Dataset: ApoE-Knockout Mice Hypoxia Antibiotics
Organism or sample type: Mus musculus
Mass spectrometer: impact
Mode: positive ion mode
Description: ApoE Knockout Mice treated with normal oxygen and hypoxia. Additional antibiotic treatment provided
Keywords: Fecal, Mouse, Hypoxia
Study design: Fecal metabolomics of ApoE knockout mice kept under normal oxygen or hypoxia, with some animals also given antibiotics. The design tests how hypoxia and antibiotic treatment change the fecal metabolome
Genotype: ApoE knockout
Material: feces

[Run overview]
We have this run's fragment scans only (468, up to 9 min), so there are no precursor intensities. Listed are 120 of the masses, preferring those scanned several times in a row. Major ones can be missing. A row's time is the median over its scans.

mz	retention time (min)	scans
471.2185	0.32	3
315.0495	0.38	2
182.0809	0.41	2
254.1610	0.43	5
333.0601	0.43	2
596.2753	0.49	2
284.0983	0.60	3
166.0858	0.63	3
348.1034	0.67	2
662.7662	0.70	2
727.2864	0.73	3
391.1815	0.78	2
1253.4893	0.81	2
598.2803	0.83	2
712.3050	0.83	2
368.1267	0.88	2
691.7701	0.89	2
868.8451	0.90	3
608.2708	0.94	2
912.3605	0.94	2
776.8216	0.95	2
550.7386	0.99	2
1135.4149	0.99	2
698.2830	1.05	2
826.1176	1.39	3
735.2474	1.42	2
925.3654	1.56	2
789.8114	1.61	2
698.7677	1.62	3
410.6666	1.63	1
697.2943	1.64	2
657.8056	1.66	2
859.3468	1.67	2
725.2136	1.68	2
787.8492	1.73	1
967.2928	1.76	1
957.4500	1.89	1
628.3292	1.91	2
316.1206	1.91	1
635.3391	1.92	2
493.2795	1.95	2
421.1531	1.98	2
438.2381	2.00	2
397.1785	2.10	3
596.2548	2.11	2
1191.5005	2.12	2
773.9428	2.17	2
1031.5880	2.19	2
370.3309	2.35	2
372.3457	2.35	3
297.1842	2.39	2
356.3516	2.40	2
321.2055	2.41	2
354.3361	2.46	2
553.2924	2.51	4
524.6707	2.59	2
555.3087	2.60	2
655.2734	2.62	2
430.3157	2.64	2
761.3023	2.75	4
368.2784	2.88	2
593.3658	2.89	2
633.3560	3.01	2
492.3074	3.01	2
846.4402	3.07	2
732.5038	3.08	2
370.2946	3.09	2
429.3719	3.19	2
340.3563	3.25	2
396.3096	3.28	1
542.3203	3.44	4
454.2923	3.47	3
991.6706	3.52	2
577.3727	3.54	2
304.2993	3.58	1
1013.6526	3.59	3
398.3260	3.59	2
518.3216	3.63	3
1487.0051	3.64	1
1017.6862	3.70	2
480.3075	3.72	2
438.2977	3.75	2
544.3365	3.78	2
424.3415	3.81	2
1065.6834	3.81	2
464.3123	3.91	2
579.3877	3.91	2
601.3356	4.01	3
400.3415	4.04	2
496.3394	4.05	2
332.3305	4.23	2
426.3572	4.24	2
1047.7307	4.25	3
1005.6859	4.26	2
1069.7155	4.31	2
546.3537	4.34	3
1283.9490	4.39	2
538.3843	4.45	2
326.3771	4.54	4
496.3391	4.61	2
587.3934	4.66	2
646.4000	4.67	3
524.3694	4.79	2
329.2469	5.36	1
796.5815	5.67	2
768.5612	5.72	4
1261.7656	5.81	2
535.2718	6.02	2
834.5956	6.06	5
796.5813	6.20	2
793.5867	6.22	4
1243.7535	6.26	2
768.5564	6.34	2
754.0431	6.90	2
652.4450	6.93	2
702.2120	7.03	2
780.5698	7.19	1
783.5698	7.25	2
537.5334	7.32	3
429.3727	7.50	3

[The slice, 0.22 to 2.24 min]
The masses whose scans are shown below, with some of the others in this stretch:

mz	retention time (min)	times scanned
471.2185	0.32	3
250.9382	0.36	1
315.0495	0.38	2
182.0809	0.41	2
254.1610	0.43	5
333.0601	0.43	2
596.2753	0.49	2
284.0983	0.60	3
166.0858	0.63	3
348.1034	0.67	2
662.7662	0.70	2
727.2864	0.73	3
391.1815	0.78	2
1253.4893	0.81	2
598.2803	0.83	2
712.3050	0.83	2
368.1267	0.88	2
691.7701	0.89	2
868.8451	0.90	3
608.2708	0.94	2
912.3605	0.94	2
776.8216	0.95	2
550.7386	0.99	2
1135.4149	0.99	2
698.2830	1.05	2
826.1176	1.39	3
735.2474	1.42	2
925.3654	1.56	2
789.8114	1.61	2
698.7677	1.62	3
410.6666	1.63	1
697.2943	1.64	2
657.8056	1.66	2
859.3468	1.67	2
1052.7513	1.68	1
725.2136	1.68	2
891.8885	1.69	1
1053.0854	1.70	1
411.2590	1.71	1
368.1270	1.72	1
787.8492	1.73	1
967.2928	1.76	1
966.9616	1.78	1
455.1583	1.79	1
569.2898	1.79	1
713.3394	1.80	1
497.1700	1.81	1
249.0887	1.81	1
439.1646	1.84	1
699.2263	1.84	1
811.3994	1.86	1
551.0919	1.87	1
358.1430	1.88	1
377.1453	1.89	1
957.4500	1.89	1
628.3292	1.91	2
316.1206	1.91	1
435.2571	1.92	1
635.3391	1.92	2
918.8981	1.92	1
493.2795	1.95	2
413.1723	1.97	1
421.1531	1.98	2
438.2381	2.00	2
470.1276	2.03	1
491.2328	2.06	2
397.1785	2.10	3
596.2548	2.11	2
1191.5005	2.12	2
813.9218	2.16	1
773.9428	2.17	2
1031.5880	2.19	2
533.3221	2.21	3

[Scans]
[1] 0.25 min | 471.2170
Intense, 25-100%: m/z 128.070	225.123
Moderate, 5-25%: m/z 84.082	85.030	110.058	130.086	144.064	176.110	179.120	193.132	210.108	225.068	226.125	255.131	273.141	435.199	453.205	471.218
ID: Ion formula C18H35N2O12+; adduct and structure open.
Peak formulas, by exact mass:
471.218 precursor
453.205 C18H33N2O11+ loss of H2O
225.123 C11H17N2O3+
193.132 C11H17N2O+
144.064 C6H10NO3+
130.086 C6H12NO2+
128.070 C6H10NO2+

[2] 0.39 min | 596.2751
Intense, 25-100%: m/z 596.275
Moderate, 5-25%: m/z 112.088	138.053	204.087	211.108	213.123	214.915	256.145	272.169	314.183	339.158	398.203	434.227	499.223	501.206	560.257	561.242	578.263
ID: Best formula C33H34FN7O3 as [M+H]+; not identified further.
Peak formulas, by exact mass:
596.275 precursor
578.263 C33H33FN7O2+ loss of H2O
561.242 C33H30FN6O2+ loss of H2O + NH3
560.257 C33H31FN7O+ loss of 2 H2O
398.203 C26H25FN3+
272.169 C17H21FN2+•
213.123 C10H17N2O3+
211.108 C10H15N2O3+

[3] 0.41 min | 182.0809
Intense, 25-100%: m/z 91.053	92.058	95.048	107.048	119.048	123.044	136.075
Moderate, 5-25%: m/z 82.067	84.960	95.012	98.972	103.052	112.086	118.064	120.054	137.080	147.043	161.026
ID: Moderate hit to Tyrosine, NC(Cc1ccc(O)cc1)C(=O)O; C9H11NO3 as [M+H]+. The formula is firmer than the structure.
Peak formulas, by exact mass:
147.043 C9H7O2+ loss of H2O + NH3
136.075 C8H10NO+ loss of CH2O2
123.044 C7H7O2+ loss of C2H5NO
119.048 C8H7O+ loss of CH5NO2
118.064 C8H8N+ loss of CH2O2 + H2O
107.048 C7H7O+ loss of C2H5NO2
95.048 C6H7O+ loss of C3H5NO2
91.053 C7H7+ loss of C2H5NO3

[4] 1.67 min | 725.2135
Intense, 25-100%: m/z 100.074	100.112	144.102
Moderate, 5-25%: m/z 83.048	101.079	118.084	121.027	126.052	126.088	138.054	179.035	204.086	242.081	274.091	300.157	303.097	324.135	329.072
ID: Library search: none. No confident formula. Fragments with one fitting formula: 144.102 C7H14NO2+, 100.112 C6H14N+.

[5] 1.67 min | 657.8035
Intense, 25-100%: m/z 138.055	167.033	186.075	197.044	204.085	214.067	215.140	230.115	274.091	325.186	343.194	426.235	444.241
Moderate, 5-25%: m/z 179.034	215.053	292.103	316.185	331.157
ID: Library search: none. No confident formula.

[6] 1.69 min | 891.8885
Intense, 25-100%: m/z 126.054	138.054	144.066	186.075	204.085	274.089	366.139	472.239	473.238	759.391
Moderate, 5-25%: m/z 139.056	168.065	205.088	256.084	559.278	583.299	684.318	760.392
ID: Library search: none. No confident formula. Fragments with one fitting formula: 168.065 C8H10NO3+, 144.066 C6H10NO3+.

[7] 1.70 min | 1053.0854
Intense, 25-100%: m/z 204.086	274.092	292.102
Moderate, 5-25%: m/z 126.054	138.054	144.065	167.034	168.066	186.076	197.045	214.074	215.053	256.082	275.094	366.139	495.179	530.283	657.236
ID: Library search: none. No confident formula. Fragments with one fitting formula: 168.066 C8H10NO3+, 144.065 C6H10NO3+.

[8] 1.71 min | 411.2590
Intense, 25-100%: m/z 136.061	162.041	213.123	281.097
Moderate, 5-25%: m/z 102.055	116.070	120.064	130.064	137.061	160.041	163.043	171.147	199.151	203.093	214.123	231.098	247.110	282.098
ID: Ion formula C20H35N4O5+; adduct and structure open. Likely class: Polypeptides.
Peak formulas, by exact mass:
231.098 C9H15N2O5+
213.123 C10H17N2O3+
203.093 C10H11N4O+
162.041 C8H6N2O2+•
130.064 C9H8N+
120.064 C4H10NO3+
116.070 C5H10NO2+
102.055 C4H8NO2+

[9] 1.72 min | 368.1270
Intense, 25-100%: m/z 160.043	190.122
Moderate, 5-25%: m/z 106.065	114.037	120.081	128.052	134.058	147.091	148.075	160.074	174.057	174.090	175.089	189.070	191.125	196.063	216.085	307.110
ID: Tentative composition C16H22N3O5S+.
Peak formulas, by exact mass:
307.110 C15H19N2O3S+ loss of CH3NO2
196.063 C6H14NO4S+
190.122 C12H16NO+
175.089 C7H15N2OS+
174.090 C11H12NO+
174.057 C7H12NO2S+
160.043 C6H10NO2S+
148.075 C9H10NO+
147.091 C9H11N2+
128.052 C6H10NS+
120.081 C8H10N+
114.037 C5H8NS+
106.065 C7H8N+
Ranked candidates for C16H21N3O5S [M+H]+:
CC1(C)SC(C(NC(=O)C(N)c2ccccc2)C(=O)O)NC1C(=O)O, p=0.39
CC1(C)SC(C(NC(=O)C(N)c2ccccc2)C2OO2)NC1C(=O)O, p=0.03
CC(C)(S)C(N=CC(NC(=O)C(N)c1ccccc1)C(=O)O)C(=O)O (in silico), p=0.03
other, p=0.55

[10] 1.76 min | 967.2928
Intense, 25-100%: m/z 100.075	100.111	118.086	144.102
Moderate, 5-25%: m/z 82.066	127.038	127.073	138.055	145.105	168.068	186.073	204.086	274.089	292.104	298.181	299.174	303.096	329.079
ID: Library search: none. No confident formula. Fragments with one fitting formula: 144.102 C7H14NO2+, 138.055 C7H8NO2+, 118.086 C5H12NO2+, 100.111 C6H14N+.

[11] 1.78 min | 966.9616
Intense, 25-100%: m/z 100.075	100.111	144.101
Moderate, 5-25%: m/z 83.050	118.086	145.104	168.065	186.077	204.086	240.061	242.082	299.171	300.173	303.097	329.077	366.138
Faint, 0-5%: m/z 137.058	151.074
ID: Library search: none. No confident formula. Fragments with one fitting formula: 168.065 C8H10NO3+, 118.086 C5H12NO2+, 100.111 C6H14N+, 83.050 C5H7O+.

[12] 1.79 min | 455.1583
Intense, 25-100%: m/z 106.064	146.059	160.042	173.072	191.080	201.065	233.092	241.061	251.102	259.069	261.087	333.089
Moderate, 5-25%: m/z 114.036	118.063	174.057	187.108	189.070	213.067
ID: Likely formula C19H26N4O7S ([M+H]+, ion C19H27N4O7S+).
Peak formulas, by exact mass:
333.089 C16H17N2O4S+
261.087 C13H13N2O4+
251.102 C12H15N2O4+
241.061 C13H9N2O3+
233.092 C12H13N2O3+
191.080 C10H11N2O2+
189.070 C15H9+
160.042 C6H10NO2S+
146.059 C9H8NO+
106.064 C7H8N+
Ranked candidates for C19H26N4O7S [M+H]+:
CC1(C)SC(C(NC(=O)C(N)c2ccccc2)C(=O)NC(CO)C(=O)O)NC1C(=O)O (in silico), p=0.15
other, p=0.85

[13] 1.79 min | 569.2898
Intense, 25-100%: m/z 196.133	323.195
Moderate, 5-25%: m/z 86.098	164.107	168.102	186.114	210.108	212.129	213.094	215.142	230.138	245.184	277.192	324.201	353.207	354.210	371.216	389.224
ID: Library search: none. No confident formula. Losses from the precursor: C6H12O6 to 389.224, C12H20O10 to 245.184.

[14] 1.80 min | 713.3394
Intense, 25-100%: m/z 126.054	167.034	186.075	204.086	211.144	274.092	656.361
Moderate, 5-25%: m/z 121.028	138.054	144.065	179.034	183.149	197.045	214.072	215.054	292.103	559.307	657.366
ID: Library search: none. No confident formula. Fragments with one fitting formula: 144.065 C6H10NO3+.

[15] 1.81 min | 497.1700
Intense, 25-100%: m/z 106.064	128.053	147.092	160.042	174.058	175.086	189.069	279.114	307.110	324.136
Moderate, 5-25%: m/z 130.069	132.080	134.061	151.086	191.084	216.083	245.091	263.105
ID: Probably not a sample metabolite as such: calcium adduct ion, CaC17H35N3O9S+.

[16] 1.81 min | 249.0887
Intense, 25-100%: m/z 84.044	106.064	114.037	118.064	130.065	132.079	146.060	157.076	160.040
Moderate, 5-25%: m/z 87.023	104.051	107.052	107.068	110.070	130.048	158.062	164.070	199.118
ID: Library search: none. No confident formula. Fragments with one fitting formula: 157.076 C10H9N2+, 130.065 C9H8N+, 110.070 C5H8N3+, 106.064 C7H8N+, 84.044 C4H6NO+.

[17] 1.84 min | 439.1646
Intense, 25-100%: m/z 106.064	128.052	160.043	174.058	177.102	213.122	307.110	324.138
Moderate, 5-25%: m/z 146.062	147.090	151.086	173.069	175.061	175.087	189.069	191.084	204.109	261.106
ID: Likely formula C19H26N4O6S ([M+H]+, ion C19H27N4O6S+). Likely class: Carboxylic acids and derivatives. This scan alone may not settle the call.
Peak formulas, by exact mass:
307.110 C15H19N2O3S+
213.122 C10H17N2O3+
177.102 C10H13N2O+
175.087 C10H11N2O+
174.058 C7H12NO2S+
160.043 C6H10NO2S+
151.086 C8H11N2O+
128.052 C6H10NS+
106.064 C7H8N+

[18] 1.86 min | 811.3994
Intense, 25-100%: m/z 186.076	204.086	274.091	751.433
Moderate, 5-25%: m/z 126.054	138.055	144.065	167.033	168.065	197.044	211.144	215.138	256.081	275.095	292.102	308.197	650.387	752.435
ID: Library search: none. No confident formula. Fragments with one fitting formula: 144.065 C6H10NO3+, 138.055 C7H8NO2+.

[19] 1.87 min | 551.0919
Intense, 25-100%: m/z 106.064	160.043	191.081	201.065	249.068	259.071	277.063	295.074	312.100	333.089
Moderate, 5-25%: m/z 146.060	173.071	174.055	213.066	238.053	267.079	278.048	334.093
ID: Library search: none. No confident formula. Fragments with one fitting formula: 106.064 C7H8N+.

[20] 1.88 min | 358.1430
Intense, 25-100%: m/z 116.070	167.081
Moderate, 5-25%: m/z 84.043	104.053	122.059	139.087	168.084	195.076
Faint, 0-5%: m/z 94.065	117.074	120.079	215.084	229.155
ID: Likely formula C15H23N3O5S ([M+H]+, ion C15H24N3O5S+).
Peak formulas, by exact mass:
195.076 C9H11N2O3+
167.081 C8H11N2O2+
139.087 C7H11N2O+
122.059 C7H8NO+
116.070 C5H10NO2+
104.053 C4H10NS+
84.043 C4H6NO+
Ranked candidates:
CSCCC(NC(=O)C1CCC(=O)N1)C(=O)N1CCCC1C(=O)O as [M+H]+ (in silico), p=0.20
Glu-Met-Pro, CSCCC(NC(=O)C(N)CCC(=O)O)C(=O)N1CCCC1C(=O)O as [M+H-H2O]+, p=0.04
other, p=0.76

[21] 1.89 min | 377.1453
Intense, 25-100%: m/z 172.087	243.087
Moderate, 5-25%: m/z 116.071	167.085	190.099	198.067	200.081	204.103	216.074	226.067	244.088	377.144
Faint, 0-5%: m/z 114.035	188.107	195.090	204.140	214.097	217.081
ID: [M+H]+ of C17H20N4O6, probably Riboflavin, Cc1cc2nc3c(=O)[nH]c(=O)nc-3n(CC(O)C(O)C(O)CO)c2cc1C. Likely class: Pteridines and derivatives.
Peak formulas, by exact mass:
377.144 precursor
217.081 C8H13N2O5+
216.074 C8H12N2O5+•
214.097 C12H12N3O+
200.081 C11H10N3O+
188.107 C12H14NO+
172.087 C10H10N3+
167.085 C13H11+
116.071 C5H10NO2+
Ranked candidates for C17H20N4O6 [M+H]+:
Riboflavin, Cc1cc2nc3c(=O)[nH]c(=O)nc-3n(CC(O)C(O)C(O)CO)c2cc1C, p=0.88
other, p=0.12

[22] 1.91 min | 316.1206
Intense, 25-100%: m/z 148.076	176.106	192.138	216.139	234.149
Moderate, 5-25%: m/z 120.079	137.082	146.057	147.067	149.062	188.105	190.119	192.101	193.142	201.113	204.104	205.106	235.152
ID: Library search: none. Candidate ion formulas, none certain: C14H22NO5S+ 0.62. If right, neutral C14H21NO5S, [M+H]+. Under C14H22NO5S+: peaks explained: 234.149 C14H20NO2+, 216.139 C14H18NO+, 205.106 C9H17O5+, 204.104 C9H18NO2S+, 192.138 C12H18NO+, 192.101 C11H14NO2+, 176.106 C11H14NO+, 149.062 C6H13O2S+, 148.076 C9H10NO+.

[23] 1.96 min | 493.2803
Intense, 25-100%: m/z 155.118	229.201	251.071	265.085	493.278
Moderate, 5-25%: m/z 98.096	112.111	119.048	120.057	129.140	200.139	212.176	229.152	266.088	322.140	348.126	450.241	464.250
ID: Likely formula C28H36N4O4 ([M+H]+, ion C28H37N4O4+).
Peak formulas, by exact mass:
493.278 precursor
464.250 C27H34N3O4+ loss of CH3N
265.085 C17H13O3+
229.201 C11H25N4O+
212.176 C11H22N3O+
200.139 C9H18N3O2+
155.118 C8H15N2O+
120.057 C8H8O+•
119.048 C8H7O+
112.111 C7H14N+
98.096 C6H12N+
Ranked candidates for C28H36N4O4 [M+H]+:
O=C1C2c3cc(ccc3OC2c2ccc(O)cc2)C2CC(O)=NCCCN1CCCCNCCCN2, p=0.27
O=C1CC2NCCCNCCCCN(CCCN1)C(=O)C=Cc1ccc(O)c(c1)Oc1ccc2cc1, p=0.15
O=C1CC2NCCCNCCCCN(CCCN1)C(=O)C1c3c(cccc32)OC1c1ccc(O)cc1, p=0.14
other, p=0.44

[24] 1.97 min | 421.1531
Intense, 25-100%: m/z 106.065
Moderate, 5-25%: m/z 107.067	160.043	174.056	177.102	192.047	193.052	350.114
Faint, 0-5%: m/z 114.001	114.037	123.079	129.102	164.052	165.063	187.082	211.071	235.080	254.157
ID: [M+H]+ of C19H24N4O5S; a weak lead is CC(N)C(=O)NC(C(=O)NC1C(=O)N2C1SC(C)(C)C2C(=O)O)c1ccccc1 or something close to it. Likely class: Peptidomimetics.
Peak formulas, by exact mass:
350.114 C16H20N3O4S+ loss of C3H5NO
211.071 C9H11N2O4+
192.047 C10H10NOS+
187.082 C6H11N4O3+
177.102 C10H13N2O+
164.052 C9H10NS+
160.043 C6H10NO2S+
129.102 C6H13N2O+
106.065 C7H8N+

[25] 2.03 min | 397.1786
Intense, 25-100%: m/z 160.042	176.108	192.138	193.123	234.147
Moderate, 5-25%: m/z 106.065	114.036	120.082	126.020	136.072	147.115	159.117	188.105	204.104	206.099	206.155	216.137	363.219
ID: Likely formula C19H28N2O5S ([M+H]+, ion C19H29N2O5S+). This scan alone may not settle the call.
Peak formulas, by exact mass:
234.147 C14H20NO2+
216.137 C14H18NO+
206.099 C12H16NS+
204.104 C9H18NO2S+
193.123 C12H17O2+
192.138 C12H18NO+
188.105 C12H14NO+
160.042 C6H10NO2S+
159.117 C12H15+
114.036 C5H8NS+
106.065 C7H8N+

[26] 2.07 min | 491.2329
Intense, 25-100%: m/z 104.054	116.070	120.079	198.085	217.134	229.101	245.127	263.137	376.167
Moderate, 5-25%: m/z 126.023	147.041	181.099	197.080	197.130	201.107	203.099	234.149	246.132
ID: Tentative composition C24H35N4O5S+.
Peak formulas, by exact mass:
376.167 C19H26N3O3S+
263.137 C14H19N2O3+
245.127 C14H17N2O2+
234.149 C14H20NO2+
217.134 C13H17N2O+
197.080 C10H13O4+
181.099 C6H17N2O2S+
147.041 C7H5N3O+•
116.070 C5H10NO2+
Ranked candidates for C24H34N4O5S [M+H]+:
CSCCC(N)C(=O)N1CCCC1C(=O)NC(Cc1ccccc1)C(=O)N1CCCC1C(=O)O (in silico), p=0.12
other, p=0.88

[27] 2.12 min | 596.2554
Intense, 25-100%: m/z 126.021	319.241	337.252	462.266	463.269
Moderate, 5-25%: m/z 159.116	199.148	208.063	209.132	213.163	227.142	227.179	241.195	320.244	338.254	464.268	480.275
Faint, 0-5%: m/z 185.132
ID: [M+H]+ of C26H45NO10S2; a weak lead is 3-Sulfocholyltaurine, CC(CCC(=O)NCCS(=O)(=O)O)C1CCC2C3C(O)CC4CC(OS(=O)(=O)O)CCC4(C)C3CC(O)C12C or something close to it.
Peak formulas, by exact mass:
462.266 C22H40NO9+
337.252 C24H33O+
319.241 C24H31+
241.195 C18H25+
227.179 C17H23+
227.142 C16H19O+
213.163 C16H21+
209.132 C16H17+
208.063 C7H14NO4S+
199.148 C15H19+
185.132 C14H17+
159.116 C12H15+
126.021 C2H8NO3S+
Ranked candidates for C26H45NO10S2 [M+H]+:
3-Sulfocholyltaurine, CC(CCC(=O)NCCS(=O)(=O)O)C1CCC2C3C(O)CC4CC(OS(=O)(=O)O)CCC4(C)C3CC(O)C12C, p=0.40
CC(CCC(=O)NCCS(=O)(=O)O)C1CCC2C3C(OS(=O)(=O)O)CC4CC(O)CCC4(C)C3CC(O)C12C, p=0.13
CC(CCC(=O)NCCS(=O)(=O)O)C1CCC2C3C(OS(=O)(=O)O)C(O)C4CC(O)CCC4(C)C3CCC12C, p=0.06
other, p=0.41

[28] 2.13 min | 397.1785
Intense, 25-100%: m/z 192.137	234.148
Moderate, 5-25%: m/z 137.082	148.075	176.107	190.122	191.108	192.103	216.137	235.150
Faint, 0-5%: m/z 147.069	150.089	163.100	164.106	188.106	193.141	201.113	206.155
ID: Tentative composition C19H29N2O5S+.
Peak formulas, by exact mass:
234.148 C14H20NO2+
216.137 C14H18NO+
192.137 C12H18NO+
191.108 C9H19O2S+
190.122 C12H16NO+
188.106 C12H14NO+
176.107 C11H14NO+
164.106 C10H14NO+
148.075 C9H10NO+

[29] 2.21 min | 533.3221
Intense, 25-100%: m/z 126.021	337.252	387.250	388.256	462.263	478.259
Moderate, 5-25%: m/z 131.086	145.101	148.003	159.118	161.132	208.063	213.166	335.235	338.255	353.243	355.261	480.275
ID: [M+NH4]+ of C26H45NO7S; best candidate, uncertain: Taurocholic acid, CC(CCC(=O)NCCS(=O)(=O)O)C1CCC2C3C(O)CC4CC(O)CCC4(C)C3CC(O)C12C. Likely class: Steroids and steroid derivatives. This scan alone may not settle the call.
Peak formulas, by exact mass:
480.275 C26H42NO5S+ loss of 2 H2O + NH3
387.250 C24H35O4+
355.261 C24H35O2+
353.243 C19H33N2O4+
338.255 C19H34N2O3+•
213.166 C13H25S+
208.063 C7H14NO4S+
161.132 C12H17+
145.101 C11H13+
131.086 C10H11+
126.021 C2H8NO3S+
Ranked candidates for C26H45NO7S [M+NH4]+:
Taurocholic acid, CC(CCC(=O)NCCS(=O)(=O)O)C1CCC2C3C(O)CC4CC(O)CCC4(C)C3CC(O)C12C, p=0.62
CC(CCC(=O)NCCS(=O)(=O)O)C1CCC2C3(O)CCC4CC(O)CCC4(C)C3CC(O)C12C, p=0.07
CC1CC(O)CC2CC(O)C3C(CC(O)C4(C)C(C(C)CCC(=O)NCCS(=O)(=O)O)CCC34)C12, p=0.03
other, p=0.28

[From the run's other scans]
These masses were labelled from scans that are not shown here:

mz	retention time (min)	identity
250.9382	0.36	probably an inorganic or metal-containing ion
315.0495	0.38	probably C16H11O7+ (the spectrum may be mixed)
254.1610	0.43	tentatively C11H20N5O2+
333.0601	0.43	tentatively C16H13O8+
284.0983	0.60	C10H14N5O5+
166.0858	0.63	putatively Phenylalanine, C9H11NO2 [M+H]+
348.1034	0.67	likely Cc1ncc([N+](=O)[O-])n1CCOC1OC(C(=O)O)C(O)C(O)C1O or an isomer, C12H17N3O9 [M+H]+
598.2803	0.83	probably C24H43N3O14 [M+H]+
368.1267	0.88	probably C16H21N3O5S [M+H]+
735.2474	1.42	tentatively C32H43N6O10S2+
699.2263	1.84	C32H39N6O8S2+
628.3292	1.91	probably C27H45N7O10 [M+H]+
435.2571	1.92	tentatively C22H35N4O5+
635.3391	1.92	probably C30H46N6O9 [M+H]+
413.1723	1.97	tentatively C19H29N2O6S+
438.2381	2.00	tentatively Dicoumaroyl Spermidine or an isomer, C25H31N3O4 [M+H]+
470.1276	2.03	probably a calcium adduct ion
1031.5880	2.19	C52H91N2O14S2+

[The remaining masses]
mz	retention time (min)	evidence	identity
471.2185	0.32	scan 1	C18H35N2O12+
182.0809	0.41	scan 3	tentatively Tyrosine or an isomer, C9H11NO3 [M+H]+
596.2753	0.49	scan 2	probably C33H34FN7O3 [M+H]+
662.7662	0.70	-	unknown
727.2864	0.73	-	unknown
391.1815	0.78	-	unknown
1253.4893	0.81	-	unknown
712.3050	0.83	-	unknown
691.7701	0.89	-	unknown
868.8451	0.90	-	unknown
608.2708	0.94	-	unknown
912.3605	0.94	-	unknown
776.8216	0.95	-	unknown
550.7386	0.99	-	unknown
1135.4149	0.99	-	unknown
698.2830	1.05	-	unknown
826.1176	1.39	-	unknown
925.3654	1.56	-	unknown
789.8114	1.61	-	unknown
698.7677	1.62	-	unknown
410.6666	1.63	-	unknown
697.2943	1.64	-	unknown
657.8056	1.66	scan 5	unknown
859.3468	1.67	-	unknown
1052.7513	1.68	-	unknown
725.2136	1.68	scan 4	unknown
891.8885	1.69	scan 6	unknown
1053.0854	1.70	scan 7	unknown
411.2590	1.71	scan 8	C20H35N4O5+
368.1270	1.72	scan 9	tentatively C16H22N3O5S+
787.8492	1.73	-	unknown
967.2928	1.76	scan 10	unknown
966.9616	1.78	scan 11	unknown
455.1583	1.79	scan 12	probably C19H26N4O7S [M+H]+
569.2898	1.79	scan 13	unknown
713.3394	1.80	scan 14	unknown
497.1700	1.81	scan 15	probably a calcium adduct ion
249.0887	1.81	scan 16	unknown
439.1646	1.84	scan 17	probably C19H26N4O6S [M+H]+
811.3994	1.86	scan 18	unknown
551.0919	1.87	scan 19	unknown
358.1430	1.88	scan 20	probably C15H23N3O5S [M+H]+
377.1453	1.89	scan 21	likely Riboflavin, C17H20N4O6 [M+H]+
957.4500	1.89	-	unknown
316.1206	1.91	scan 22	unknown
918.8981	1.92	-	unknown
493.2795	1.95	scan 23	probably C28H36N4O4 [M+H]+
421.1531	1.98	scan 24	tentatively CC(N)C(=O)NC(C(=O)NC1C(=O)N2C1SC(C)(C)C2C(=O)O)c1ccccc1 or an isomer, C19H24N4O5S [M+H]+
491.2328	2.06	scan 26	tentatively C24H35N4O5S+
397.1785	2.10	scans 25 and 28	probably C19H28N2O5S [M+H]+
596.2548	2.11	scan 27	tentatively 3-Sulfocholyltaurine or an isomer, C26H45NO10S2 [M+H]+
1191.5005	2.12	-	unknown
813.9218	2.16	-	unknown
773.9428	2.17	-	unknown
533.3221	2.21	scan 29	tentatively Taurocholic acid, C26H45NO7S [M+NH4]+